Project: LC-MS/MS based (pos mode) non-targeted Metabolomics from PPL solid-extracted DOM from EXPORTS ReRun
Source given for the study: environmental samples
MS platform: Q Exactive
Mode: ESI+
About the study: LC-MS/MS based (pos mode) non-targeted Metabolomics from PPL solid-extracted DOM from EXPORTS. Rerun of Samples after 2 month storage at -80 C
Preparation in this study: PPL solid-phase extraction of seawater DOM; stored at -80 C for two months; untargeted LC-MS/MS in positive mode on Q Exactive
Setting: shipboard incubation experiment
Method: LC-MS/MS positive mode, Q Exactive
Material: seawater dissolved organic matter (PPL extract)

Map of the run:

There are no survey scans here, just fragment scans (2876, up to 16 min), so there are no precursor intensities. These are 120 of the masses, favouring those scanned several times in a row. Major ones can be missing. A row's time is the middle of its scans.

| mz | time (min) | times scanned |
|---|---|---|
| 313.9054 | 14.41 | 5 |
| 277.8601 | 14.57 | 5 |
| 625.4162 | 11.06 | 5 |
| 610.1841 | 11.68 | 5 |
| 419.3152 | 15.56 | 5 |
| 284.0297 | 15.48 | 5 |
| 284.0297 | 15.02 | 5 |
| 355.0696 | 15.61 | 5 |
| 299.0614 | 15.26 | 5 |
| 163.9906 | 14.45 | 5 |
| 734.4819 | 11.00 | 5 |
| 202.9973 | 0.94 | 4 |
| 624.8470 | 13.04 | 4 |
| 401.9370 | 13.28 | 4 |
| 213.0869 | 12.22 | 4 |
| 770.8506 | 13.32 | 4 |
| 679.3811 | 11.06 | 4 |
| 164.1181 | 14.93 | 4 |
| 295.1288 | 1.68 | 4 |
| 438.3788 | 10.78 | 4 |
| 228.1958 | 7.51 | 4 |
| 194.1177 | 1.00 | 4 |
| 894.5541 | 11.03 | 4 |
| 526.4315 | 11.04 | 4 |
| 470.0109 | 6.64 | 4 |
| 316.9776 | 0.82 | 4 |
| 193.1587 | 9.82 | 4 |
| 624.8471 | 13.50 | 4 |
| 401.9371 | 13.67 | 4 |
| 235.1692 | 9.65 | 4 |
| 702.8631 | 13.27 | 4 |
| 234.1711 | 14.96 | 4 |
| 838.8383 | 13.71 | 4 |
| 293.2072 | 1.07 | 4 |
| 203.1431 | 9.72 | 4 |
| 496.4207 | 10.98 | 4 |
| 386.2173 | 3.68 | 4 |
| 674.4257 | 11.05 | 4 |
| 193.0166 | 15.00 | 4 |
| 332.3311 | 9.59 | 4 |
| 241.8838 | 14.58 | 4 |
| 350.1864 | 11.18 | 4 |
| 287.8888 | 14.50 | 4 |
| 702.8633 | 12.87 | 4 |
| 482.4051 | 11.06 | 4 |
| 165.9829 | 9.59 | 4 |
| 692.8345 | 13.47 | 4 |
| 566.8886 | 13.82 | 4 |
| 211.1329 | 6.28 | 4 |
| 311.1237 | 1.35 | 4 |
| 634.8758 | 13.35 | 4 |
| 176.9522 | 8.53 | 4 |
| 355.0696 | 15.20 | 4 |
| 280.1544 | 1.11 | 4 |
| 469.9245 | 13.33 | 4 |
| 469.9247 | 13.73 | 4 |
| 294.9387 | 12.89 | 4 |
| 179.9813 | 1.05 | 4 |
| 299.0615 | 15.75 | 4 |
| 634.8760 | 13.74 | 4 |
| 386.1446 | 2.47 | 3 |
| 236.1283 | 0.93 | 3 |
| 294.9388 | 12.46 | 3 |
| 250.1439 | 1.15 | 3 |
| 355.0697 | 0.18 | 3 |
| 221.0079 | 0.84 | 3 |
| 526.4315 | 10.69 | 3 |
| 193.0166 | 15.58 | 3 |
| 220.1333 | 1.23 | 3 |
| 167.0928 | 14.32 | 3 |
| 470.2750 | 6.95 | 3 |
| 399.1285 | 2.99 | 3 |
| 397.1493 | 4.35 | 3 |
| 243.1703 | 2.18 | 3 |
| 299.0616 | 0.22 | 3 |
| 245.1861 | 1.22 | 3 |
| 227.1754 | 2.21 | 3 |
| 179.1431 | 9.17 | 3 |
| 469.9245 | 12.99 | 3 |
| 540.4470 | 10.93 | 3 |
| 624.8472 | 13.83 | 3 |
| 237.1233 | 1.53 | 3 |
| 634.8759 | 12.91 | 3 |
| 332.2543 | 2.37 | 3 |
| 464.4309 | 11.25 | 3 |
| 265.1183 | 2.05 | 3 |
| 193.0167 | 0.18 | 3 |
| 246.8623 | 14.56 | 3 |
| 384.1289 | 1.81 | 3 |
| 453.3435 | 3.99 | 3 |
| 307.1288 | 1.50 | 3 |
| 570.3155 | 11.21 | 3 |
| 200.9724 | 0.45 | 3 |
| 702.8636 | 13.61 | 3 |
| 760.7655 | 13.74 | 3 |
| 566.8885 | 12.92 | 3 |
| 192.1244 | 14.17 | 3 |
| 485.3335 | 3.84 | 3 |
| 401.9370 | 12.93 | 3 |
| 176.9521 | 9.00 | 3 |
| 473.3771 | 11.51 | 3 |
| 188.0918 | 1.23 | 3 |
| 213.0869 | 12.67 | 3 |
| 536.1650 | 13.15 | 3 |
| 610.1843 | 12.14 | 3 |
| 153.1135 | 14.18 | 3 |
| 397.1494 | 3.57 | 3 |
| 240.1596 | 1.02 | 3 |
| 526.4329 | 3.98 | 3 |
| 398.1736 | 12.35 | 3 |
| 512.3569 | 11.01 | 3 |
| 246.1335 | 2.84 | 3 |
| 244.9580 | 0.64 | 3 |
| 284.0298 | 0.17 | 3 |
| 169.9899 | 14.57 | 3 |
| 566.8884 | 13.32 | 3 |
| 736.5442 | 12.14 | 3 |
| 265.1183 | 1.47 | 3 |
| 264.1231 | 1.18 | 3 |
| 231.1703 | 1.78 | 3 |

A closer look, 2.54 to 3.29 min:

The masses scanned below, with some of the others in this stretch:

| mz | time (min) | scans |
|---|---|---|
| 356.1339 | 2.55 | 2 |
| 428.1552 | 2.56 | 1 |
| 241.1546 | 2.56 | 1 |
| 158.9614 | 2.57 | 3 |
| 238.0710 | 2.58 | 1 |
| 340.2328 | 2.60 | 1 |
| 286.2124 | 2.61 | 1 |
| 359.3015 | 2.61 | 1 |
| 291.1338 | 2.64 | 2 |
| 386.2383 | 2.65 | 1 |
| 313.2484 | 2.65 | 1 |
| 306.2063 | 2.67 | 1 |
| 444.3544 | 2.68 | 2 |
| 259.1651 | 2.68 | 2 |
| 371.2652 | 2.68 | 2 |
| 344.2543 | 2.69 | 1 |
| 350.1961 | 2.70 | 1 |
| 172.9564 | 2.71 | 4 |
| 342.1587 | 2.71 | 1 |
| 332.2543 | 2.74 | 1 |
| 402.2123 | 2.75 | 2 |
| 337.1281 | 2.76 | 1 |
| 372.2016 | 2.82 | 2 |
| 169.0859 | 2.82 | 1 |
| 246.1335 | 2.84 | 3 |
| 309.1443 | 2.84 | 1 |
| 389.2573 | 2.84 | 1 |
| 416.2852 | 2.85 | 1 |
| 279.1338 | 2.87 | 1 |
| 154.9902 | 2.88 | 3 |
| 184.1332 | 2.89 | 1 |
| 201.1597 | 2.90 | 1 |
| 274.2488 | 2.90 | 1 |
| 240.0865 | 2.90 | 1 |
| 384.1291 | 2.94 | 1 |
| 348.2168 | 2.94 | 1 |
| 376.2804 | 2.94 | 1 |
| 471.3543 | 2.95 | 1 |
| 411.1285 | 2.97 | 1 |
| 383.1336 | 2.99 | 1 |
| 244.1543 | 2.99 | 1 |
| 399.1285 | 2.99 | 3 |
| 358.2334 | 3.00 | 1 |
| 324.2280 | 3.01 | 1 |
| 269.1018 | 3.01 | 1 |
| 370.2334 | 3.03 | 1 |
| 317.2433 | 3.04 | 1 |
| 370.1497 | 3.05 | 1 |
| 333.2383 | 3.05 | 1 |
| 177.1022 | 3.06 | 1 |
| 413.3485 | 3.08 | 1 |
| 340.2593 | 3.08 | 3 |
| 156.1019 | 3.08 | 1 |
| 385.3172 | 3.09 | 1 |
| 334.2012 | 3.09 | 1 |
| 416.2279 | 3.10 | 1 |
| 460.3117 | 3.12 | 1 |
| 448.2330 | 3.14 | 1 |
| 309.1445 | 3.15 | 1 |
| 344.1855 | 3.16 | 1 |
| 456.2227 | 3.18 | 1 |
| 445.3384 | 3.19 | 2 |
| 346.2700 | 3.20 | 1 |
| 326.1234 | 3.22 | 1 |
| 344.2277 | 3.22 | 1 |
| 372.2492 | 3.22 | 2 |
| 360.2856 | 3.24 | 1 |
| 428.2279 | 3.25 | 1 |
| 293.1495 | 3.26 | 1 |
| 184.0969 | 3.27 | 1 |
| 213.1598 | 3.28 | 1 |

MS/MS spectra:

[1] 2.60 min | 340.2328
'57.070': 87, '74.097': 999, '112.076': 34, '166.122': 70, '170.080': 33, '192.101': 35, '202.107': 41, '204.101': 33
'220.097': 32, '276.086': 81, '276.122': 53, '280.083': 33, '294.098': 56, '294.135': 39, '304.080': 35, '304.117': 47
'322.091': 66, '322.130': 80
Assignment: Low-mass fragments fit 74.097 C4H12N+, 57.070 C4H9+. Ranked ion formulas (unconfirmed): C15H34NO7+ 0.09.

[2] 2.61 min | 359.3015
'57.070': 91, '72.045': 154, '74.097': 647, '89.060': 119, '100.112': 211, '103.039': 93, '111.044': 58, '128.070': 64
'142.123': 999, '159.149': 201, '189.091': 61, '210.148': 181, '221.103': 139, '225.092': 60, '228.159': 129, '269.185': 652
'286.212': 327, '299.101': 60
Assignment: Low-mass fragments fit 159.149 C8H19N2O+, 142.123 C8H16NO+, 111.044 C6H7O2+, 103.039 C4H7O3+, 100.112 C6H14N+, 89.060 C4H9O2+, 74.097 C4H12N+, 72.045 C3H6NO+, 57.070 C4H9+.

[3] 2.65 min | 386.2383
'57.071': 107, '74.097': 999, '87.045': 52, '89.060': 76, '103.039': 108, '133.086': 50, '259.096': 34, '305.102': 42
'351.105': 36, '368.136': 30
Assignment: Tentative composition C16H36NO9+. Confidence 0.84.
Fragment ions: 133.086 C6H13O3+; 103.039 C4H7O3+; 89.060 C4H9O2+; 87.045 C4H7O2+; 57.071 C4H9+

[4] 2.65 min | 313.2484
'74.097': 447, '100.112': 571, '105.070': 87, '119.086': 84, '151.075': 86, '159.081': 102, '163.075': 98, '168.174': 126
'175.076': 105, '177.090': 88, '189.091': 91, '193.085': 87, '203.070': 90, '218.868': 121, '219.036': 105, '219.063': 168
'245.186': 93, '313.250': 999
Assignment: Likely formula C17H32N2O3 ([M+H]+, ion C17H33N2O3+). A better scan would help confirm this. Confidence 0.82.
Fragment ions: 313.250 C17H33N2O3+ (precursor); 245.186 C12H25N2O3+ (C5H8 lost); 168.174 C11H22N+ (C6H11NO3 lost); 163.075 C10H11O2+; 159.081 C11H11O+; 151.075 C9H11O2+; 119.086 C9H11+; 105.070 C8H9+; 100.112 C6H14N+; 74.097 C4H12N+
Candidates for C17H32N2O3 [M+H]+, with the chance of each: O=C(O)CCCCC(=O)NCCCCCCNC1CCCC1 (in silico) (16%); not listed (84%)

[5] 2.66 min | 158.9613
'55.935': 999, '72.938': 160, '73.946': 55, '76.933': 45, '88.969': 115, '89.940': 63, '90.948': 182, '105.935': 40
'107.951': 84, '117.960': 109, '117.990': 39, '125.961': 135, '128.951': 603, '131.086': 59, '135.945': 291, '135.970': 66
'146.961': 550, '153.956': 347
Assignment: Likely salt cluster ion. Confidence 0.80.

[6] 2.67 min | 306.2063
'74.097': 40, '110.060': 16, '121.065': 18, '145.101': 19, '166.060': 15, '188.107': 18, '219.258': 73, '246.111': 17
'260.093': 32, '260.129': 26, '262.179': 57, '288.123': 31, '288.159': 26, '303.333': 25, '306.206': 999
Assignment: Tentative composition C18H28NO3+.

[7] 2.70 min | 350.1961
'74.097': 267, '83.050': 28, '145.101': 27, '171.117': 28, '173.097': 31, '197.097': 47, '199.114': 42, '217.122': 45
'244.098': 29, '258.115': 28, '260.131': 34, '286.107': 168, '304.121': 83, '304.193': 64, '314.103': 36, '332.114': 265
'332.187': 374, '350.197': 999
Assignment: Tentative composition C19H28NO5+. Confidence 0.60.
Fragment ions: 350.197 C19H28NO5+ (precursor); 332.187 C19H26NO4+ (H2O lost); 217.122 C14H17O2+ (C5H11NO3 lost); 173.097 C12H13O+ (C7H15NO4 lost); 171.117 C13H15+ (C6H13NO5 lost); 145.101 C11H13+; 83.050 C5H7O+; 74.097 C4H12N+

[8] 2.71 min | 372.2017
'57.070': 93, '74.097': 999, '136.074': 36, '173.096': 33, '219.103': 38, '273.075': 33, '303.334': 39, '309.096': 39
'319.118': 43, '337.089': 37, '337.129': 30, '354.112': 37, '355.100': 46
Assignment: Tentative composition C18H30NO7+. A better scan would help confirm this. Confidence 0.82.
Fragment ions: 74.097 C4H12N+; 57.070 C4H9+

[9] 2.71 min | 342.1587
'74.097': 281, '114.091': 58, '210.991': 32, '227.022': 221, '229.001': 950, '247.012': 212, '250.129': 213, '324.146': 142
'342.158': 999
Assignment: Low-mass fragments fit 114.091 C6H12NO+, 74.097 C4H12N+.

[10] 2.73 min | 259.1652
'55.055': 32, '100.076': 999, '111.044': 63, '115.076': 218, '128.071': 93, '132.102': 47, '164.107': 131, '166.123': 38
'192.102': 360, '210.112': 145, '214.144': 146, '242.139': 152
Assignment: Likely formula C12H22N2O4 ([M+H]+, ion C12H23N2O4+). Confidence 0.81.
Fragment ions: 242.139 C12H20NO4+ (NH3 lost); 214.144 C11H20NO3+ (CH3NO lost); 210.112 C11H16NO3+; 192.102 C11H14NO2+; 164.107 C10H14NO+; 132.102 C6H14NO2+ (C6H9NO2 lost); 128.071 C6H10NO2+ (C6H13NO2 lost); 115.076 C6H11O2+ (C6H12N2O2 lost); 111.044 C6H7O2+ (C6H16N2O2 lost); 100.076 C5H10NO+ (C7H13NO3 lost)

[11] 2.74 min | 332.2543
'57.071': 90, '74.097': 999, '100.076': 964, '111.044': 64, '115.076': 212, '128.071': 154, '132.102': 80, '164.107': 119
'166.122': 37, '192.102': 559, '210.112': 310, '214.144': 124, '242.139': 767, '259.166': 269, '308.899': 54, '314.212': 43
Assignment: Low-mass fragments fit 132.102 C6H14NO2+, 128.071 C6H10NO2+, 115.076 C6H11O2+, 111.044 C6H7O2+, 100.076 C5H10NO+, 74.097 C4H12N+. Ranked ion formulas (unconfirmed): C16H34N3O4+ 0.33.

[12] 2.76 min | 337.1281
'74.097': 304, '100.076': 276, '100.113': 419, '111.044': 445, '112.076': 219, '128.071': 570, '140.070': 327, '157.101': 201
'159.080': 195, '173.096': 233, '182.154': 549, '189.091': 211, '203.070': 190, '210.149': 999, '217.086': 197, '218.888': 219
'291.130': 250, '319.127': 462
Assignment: Low-mass fragments fit 128.071 C6H10NO2+, 112.076 C6H10NO+, 111.044 C6H7O2+, 100.113 C6H14N+, 100.076 C5H10NO+, 74.097 C4H12N+.

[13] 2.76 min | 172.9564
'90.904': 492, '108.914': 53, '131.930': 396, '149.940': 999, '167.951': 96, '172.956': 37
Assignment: Likely inorganic or metal-containing ion. Confidence 0.80.

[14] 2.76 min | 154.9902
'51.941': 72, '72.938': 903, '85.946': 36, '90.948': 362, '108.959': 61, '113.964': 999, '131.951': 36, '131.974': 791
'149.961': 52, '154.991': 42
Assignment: Likely inorganic or metal-containing ion. Confidence 0.80.

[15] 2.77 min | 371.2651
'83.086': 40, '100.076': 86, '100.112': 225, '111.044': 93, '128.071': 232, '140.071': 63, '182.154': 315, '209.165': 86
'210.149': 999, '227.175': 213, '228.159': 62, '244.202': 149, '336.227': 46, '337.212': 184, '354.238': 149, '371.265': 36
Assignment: [M+H]+ of C18H34N4O4, probably N'-[6-[(6-amino-6-oxohexanoyl)amino]hexyl]hexanediamide, NC(=O)CCCCC(=O)NCCCCCCNC(=O)CCCCC(N)=O. Confidence 0.76.
Fragment ions: 371.265 C18H35N4O4+ (precursor); 244.202 C12H26N3O2+ (piece *NCCCCCCNC(=O)CCCCC(N)=O); 228.159 C12H22NO3+ (C6H13N3O lost); 227.175 C12H23N2O2+ (piece *CCCCCCNC(=O)CCCCC(N)=O); 210.149 C12H20NO2+ (C6H15N3O2 lost); 209.165 C12H21N2O+ (C6H14N2O3 lost); 182.154 C11H20NO+ (C7H15N3O3 lost); 140.071 C7H10NO2+; 128.071 C6H10NO2+ (piece *C(=O)CCCCC(N)=O); 111.044 C6H7O2+; 100.112 C6H14N+; 100.076 C5H10NO+ (piece *CCCCC(N)=O); 83.086 C6H11+
Candidates for C18H34N4O4 [M+H]+, with the chance of each: N'-[6-[(6-amino-6-oxohexanoyl)amino]hexyl]hexanediamide, NC(=O)CCCCC(=O)NCCCCCCNC(=O)CCCCC(N)=O (76%); not listed (24%)

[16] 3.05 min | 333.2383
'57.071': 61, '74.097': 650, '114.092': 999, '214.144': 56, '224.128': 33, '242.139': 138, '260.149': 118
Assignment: Likely formula C16H29NO5 ([M+NH4]+, ion C16H33N2O5+). Confidence 0.87. Likely class: Fatty Acyls.
Fragment ions: 260.149 C12H22NO5+ (C4H11N lost); 214.144 C11H20NO3+ (C5H13NO2 lost); 114.092 C6H12NO+; 74.097 C4H12N+; 57.071 C4H9+

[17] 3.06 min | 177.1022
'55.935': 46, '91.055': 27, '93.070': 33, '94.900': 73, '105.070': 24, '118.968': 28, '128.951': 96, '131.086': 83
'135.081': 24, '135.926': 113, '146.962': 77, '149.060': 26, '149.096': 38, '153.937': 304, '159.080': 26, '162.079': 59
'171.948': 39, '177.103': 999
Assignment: Tentative composition C10H13N2O+.

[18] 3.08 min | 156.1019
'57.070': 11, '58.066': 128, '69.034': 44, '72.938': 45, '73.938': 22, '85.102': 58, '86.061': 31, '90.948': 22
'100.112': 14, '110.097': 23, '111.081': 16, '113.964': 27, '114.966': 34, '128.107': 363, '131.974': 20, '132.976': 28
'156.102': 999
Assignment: Likely formula C8H13NO2 ([M+H]+, ion C8H14NO2+). Confidence 0.87.
Fragment ions: 156.102 C8H14NO2+ (precursor); 128.107 C7H14NO+ (CO lost); 111.081 C7H11O+ (CH3NO lost); 110.097 C7H12N+ (CH2O2 lost); 86.061 C4H8NO+ (C4H6O lost); 85.102 C6H13+ (C2HNO2 lost); 69.034 C4H5O+ (C4H9NO lost); 58.066 C3H8N+ (C5H6O2 lost)
Candidates for C8H13NO2 [M+H]+, with the chance of each: 3,3,4,4-tetramethylpyrrolidine-2,5-dione, CC1(C)C(=O)NC(=O)C1(C)C (12%); 3-methyl-4-propan-2-ylpyrrolidine-2,5-dione, CC(C)C1C(=O)NC(=O)C1C (3%); not listed (85%)

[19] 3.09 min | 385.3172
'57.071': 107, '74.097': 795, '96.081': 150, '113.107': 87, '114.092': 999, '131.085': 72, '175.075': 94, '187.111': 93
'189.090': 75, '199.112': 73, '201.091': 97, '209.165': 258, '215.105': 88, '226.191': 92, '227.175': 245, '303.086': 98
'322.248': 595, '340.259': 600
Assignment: Low-mass fragments fit 114.092 C6H12NO+, 113.107 C6H13N2+, 96.081 C6H10N+, 74.097 C4H12N+.

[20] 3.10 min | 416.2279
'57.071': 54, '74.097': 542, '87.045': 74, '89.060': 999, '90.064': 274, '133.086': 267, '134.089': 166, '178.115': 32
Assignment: Tentative composition C20H34NO8+. This spectrum alone may not be enough to confirm it. Confidence 0.68.
Fragment ions: 133.086 C6H13O3+; 89.060 C4H9O2+; 87.045 C4H7O2+; 74.097 C4H12N+; 57.071 C4H9+

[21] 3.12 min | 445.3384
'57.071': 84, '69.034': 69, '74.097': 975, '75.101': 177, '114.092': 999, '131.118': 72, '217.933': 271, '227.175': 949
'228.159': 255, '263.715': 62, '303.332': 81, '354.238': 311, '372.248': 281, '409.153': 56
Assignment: Low-mass fragments fit 131.118 C6H15N2O+, 114.092 C6H12NO+, 74.097 C4H12N+. Ranked ion formulas (unconfirmed): C22H45N4O5+ 0.31.

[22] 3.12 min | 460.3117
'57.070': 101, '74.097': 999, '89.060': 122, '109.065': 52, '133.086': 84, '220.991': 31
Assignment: Low-mass fragments fit 109.065 C7H9O+, 89.060 C4H9O2+, 74.097 C4H12N+, 57.070 C4H9+.

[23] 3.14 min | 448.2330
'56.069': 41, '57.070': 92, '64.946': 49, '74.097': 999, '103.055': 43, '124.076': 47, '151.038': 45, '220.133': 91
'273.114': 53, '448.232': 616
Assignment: Low-mass fragments fit 74.097 C4H12N+, 57.070 C4H9+.

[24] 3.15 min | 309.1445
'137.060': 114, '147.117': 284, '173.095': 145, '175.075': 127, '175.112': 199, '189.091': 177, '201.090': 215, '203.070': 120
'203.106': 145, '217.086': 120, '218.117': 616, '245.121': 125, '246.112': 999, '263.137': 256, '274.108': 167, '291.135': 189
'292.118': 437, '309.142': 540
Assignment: Neutral losses: NH3 to 292.118, H2O to 291.135, H2O + NH3 to 274.108. Low-mass fragments fit 147.117 C11H15+.

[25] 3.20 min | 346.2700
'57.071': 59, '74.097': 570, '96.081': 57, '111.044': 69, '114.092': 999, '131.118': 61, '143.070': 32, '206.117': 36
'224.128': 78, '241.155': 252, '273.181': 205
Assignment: Tentative composition C17H36N3O4+. This ion alone may not settle the call. Confidence 0.65.
Fragment ions: 273.181 C13H25N2O4+ (C4H11N lost); 131.118 C6H15N2O+; 114.092 C6H12NO+; 111.044 C6H7O2+; 96.081 C6H10N+; 74.097 C4H12N+; 57.071 C4H9+

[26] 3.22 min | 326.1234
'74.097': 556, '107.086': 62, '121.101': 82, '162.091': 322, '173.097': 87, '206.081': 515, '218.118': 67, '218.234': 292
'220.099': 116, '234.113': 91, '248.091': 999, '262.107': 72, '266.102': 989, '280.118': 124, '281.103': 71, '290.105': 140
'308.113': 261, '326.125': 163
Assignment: Likely formula C15H19NO7 ([M+H]+, ion C15H20NO7+). Confidence 0.85.
Fragment ions: 326.125 C15H20NO7+ (precursor); 308.113 C15H18NO6+ (H2O lost); 281.103 C14H17O6+ (CH3NO lost); 280.118 C14H18NO5+ (CH2O2 lost); 248.091 C13H14NO4+ (C2H6O3 lost); 234.113 C13H16NO3+ (C2H4O4 lost); 218.118 C13H16NO2+ (C2H4O5 lost); 206.081 C11H12NO3+ (C4H8O4 lost); 173.097 C12H13O+ (C3H7NO6 lost); 162.091 C10H12NO+ (C5H8O6 lost); 121.101 C9H13+; 107.086 C8H11+; 74.097 C4H12N+

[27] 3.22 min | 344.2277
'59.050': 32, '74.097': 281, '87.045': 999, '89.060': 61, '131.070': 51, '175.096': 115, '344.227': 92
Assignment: Tentative composition C14H34NO8+. Confidence 0.65.
Fragment ions: 344.227 C14H34NO8+ (precursor); 175.096 C8H15O4+; 131.070 C6H11O3+; 89.060 C4H9O2+; 87.045 C4H7O2+

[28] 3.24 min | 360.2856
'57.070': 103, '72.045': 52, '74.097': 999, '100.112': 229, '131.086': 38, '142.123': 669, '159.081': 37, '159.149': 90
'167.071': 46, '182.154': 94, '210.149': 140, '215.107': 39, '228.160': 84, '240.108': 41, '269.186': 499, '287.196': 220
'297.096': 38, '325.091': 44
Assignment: Likely formula C18H34N2O4 ([M+NH4]+, ion C18H38N3O4+). A better scan would help confirm this. Confidence 0.82.
Fragment ions: 228.160 C12H22NO3+ (C6H16N2O lost); 182.154 C11H20NO+ (C7H18N2O3 lost); 167.071 C9H11O3+; 159.149 C8H19N2O+; 142.123 C8H16NO+; 100.112 C6H14N+; 74.097 C4H12N+; 72.045 C3H6NO+; 57.070 C4H9+

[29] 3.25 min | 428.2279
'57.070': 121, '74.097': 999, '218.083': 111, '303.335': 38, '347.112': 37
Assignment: Low-mass fragments fit 74.097 C4H12N+, 57.070 C4H9+.

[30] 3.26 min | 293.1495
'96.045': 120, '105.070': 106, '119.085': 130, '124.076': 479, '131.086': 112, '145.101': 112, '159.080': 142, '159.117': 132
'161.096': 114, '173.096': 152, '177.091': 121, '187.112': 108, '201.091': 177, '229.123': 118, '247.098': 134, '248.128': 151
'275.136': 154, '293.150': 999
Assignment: Tentative composition C15H21N2O4+. A better scan would help confirm this. Confidence 0.82.
Fragment ions: 293.150 C15H21N2O4+ (precursor); 201.091 C13H13O2+ (C2H8N2O2 lost); 187.112 C13H15O+ (C2H6N2O3 lost); 177.091 C11H13O2+ (C4H8N2O2 lost); 173.096 C12H13O+ (C3H8N2O3 lost); 161.096 C11H13O+ (C4H8N2O3 lost); 159.117 C12H15+ (C3H6N2O4 lost); 159.080 C11H11O+ (C4H10N2O3 lost); 145.101 C11H13+ (C4H8N2O4 lost); 131.086 C10H11+ (C5H10N2O4 lost); 124.076 C7H10NO+ (C8H11NO3 lost); 119.085 C9H11+ (C6H10N2O4 lost); 105.070 C8H9+ (C7H12N2O4 lost); 96.045 C5H6NO+ (C10H15NO3 lost)

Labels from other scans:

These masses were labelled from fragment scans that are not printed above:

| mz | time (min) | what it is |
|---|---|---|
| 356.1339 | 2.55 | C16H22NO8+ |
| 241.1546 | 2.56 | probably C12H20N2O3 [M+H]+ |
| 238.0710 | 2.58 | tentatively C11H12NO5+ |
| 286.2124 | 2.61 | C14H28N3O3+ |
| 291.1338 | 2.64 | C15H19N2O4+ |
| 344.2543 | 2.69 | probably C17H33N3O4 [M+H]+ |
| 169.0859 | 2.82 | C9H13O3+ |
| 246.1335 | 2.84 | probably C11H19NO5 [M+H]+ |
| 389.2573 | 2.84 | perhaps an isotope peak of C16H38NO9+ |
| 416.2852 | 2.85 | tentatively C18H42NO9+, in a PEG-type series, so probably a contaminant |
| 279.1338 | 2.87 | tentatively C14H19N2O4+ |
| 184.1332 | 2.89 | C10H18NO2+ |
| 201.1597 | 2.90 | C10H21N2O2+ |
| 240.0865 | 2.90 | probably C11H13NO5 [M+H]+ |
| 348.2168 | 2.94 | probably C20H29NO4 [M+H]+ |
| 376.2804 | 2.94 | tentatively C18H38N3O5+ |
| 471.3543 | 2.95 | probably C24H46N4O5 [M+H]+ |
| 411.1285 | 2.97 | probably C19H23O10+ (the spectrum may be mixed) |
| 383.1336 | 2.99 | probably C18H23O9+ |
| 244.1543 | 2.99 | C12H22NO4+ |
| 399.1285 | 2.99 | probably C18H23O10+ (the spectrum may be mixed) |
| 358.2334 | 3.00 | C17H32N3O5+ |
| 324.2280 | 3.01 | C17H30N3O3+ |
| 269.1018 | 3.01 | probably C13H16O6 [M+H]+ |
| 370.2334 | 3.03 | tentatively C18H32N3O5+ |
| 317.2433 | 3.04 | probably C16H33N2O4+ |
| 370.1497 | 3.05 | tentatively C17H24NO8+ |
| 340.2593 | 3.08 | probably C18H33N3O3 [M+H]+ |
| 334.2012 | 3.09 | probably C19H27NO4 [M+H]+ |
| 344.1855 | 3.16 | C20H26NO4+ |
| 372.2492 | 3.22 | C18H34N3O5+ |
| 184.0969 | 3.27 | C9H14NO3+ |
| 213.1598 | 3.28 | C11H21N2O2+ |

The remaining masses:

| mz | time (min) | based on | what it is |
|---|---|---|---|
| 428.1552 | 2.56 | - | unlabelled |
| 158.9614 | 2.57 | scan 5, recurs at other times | probably a salt cluster ion (perhaps background, or a peak's tail) |
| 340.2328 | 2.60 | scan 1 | unlabelled |
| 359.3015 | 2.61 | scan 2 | unlabelled |
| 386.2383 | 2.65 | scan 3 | tentatively C16H36NO9+ |
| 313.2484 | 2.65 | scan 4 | probably C17H32N2O3 [M+H]+ |
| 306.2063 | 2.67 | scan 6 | tentatively C18H28NO3+ |
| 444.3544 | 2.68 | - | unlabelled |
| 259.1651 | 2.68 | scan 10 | probably C12H22N2O4 [M+H]+ |
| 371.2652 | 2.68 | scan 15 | likely N'-[6-[(6-amino-6-oxohexanoyl)amino]hexyl]hexanediamide, C18H34N4O4 [M+H]+, usually a lab contaminant |
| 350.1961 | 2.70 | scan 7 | tentatively C19H28NO5+ |
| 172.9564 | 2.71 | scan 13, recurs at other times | probably an inorganic or metal-containing ion (perhaps background, or a peak's tail) |
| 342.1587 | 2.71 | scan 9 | unlabelled |
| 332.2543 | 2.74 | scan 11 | unlabelled |
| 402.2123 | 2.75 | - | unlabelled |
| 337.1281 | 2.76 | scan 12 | unlabelled |
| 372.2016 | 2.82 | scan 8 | tentatively C18H30NO7+ |
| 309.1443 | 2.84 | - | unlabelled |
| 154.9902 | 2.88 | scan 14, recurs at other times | probably an inorganic or metal-containing ion (perhaps background, or a peak's tail) |
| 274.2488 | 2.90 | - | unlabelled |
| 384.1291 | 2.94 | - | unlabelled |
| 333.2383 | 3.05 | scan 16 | probably C16H29NO5 [M+NH4]+ |
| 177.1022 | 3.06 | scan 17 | tentatively C10H13N2O+ |
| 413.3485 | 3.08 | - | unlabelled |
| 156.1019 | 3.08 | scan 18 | probably C8H13NO2 [M+H]+ |
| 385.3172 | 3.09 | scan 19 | unlabelled |
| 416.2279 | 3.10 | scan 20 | tentatively C20H34NO8+ |
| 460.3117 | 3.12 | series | likely an ethoxylated polymer, one of a series with steps of C2H4O |
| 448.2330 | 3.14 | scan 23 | unlabelled |
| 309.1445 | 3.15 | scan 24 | unlabelled |
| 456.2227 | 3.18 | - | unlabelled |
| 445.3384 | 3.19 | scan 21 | unlabelled |
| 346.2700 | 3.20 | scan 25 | tentatively C17H36N3O4+ |
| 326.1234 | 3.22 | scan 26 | probably C15H19NO7 [M+H]+ |
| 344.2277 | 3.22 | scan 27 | tentatively C14H34NO8+ |
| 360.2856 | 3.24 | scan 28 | probably C18H34N2O4 [M+NH4]+ |
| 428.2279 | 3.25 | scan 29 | unlabelled |
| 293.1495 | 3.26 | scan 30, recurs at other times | tentatively C15H21N2O4+ (perhaps background, or a peak's tail) |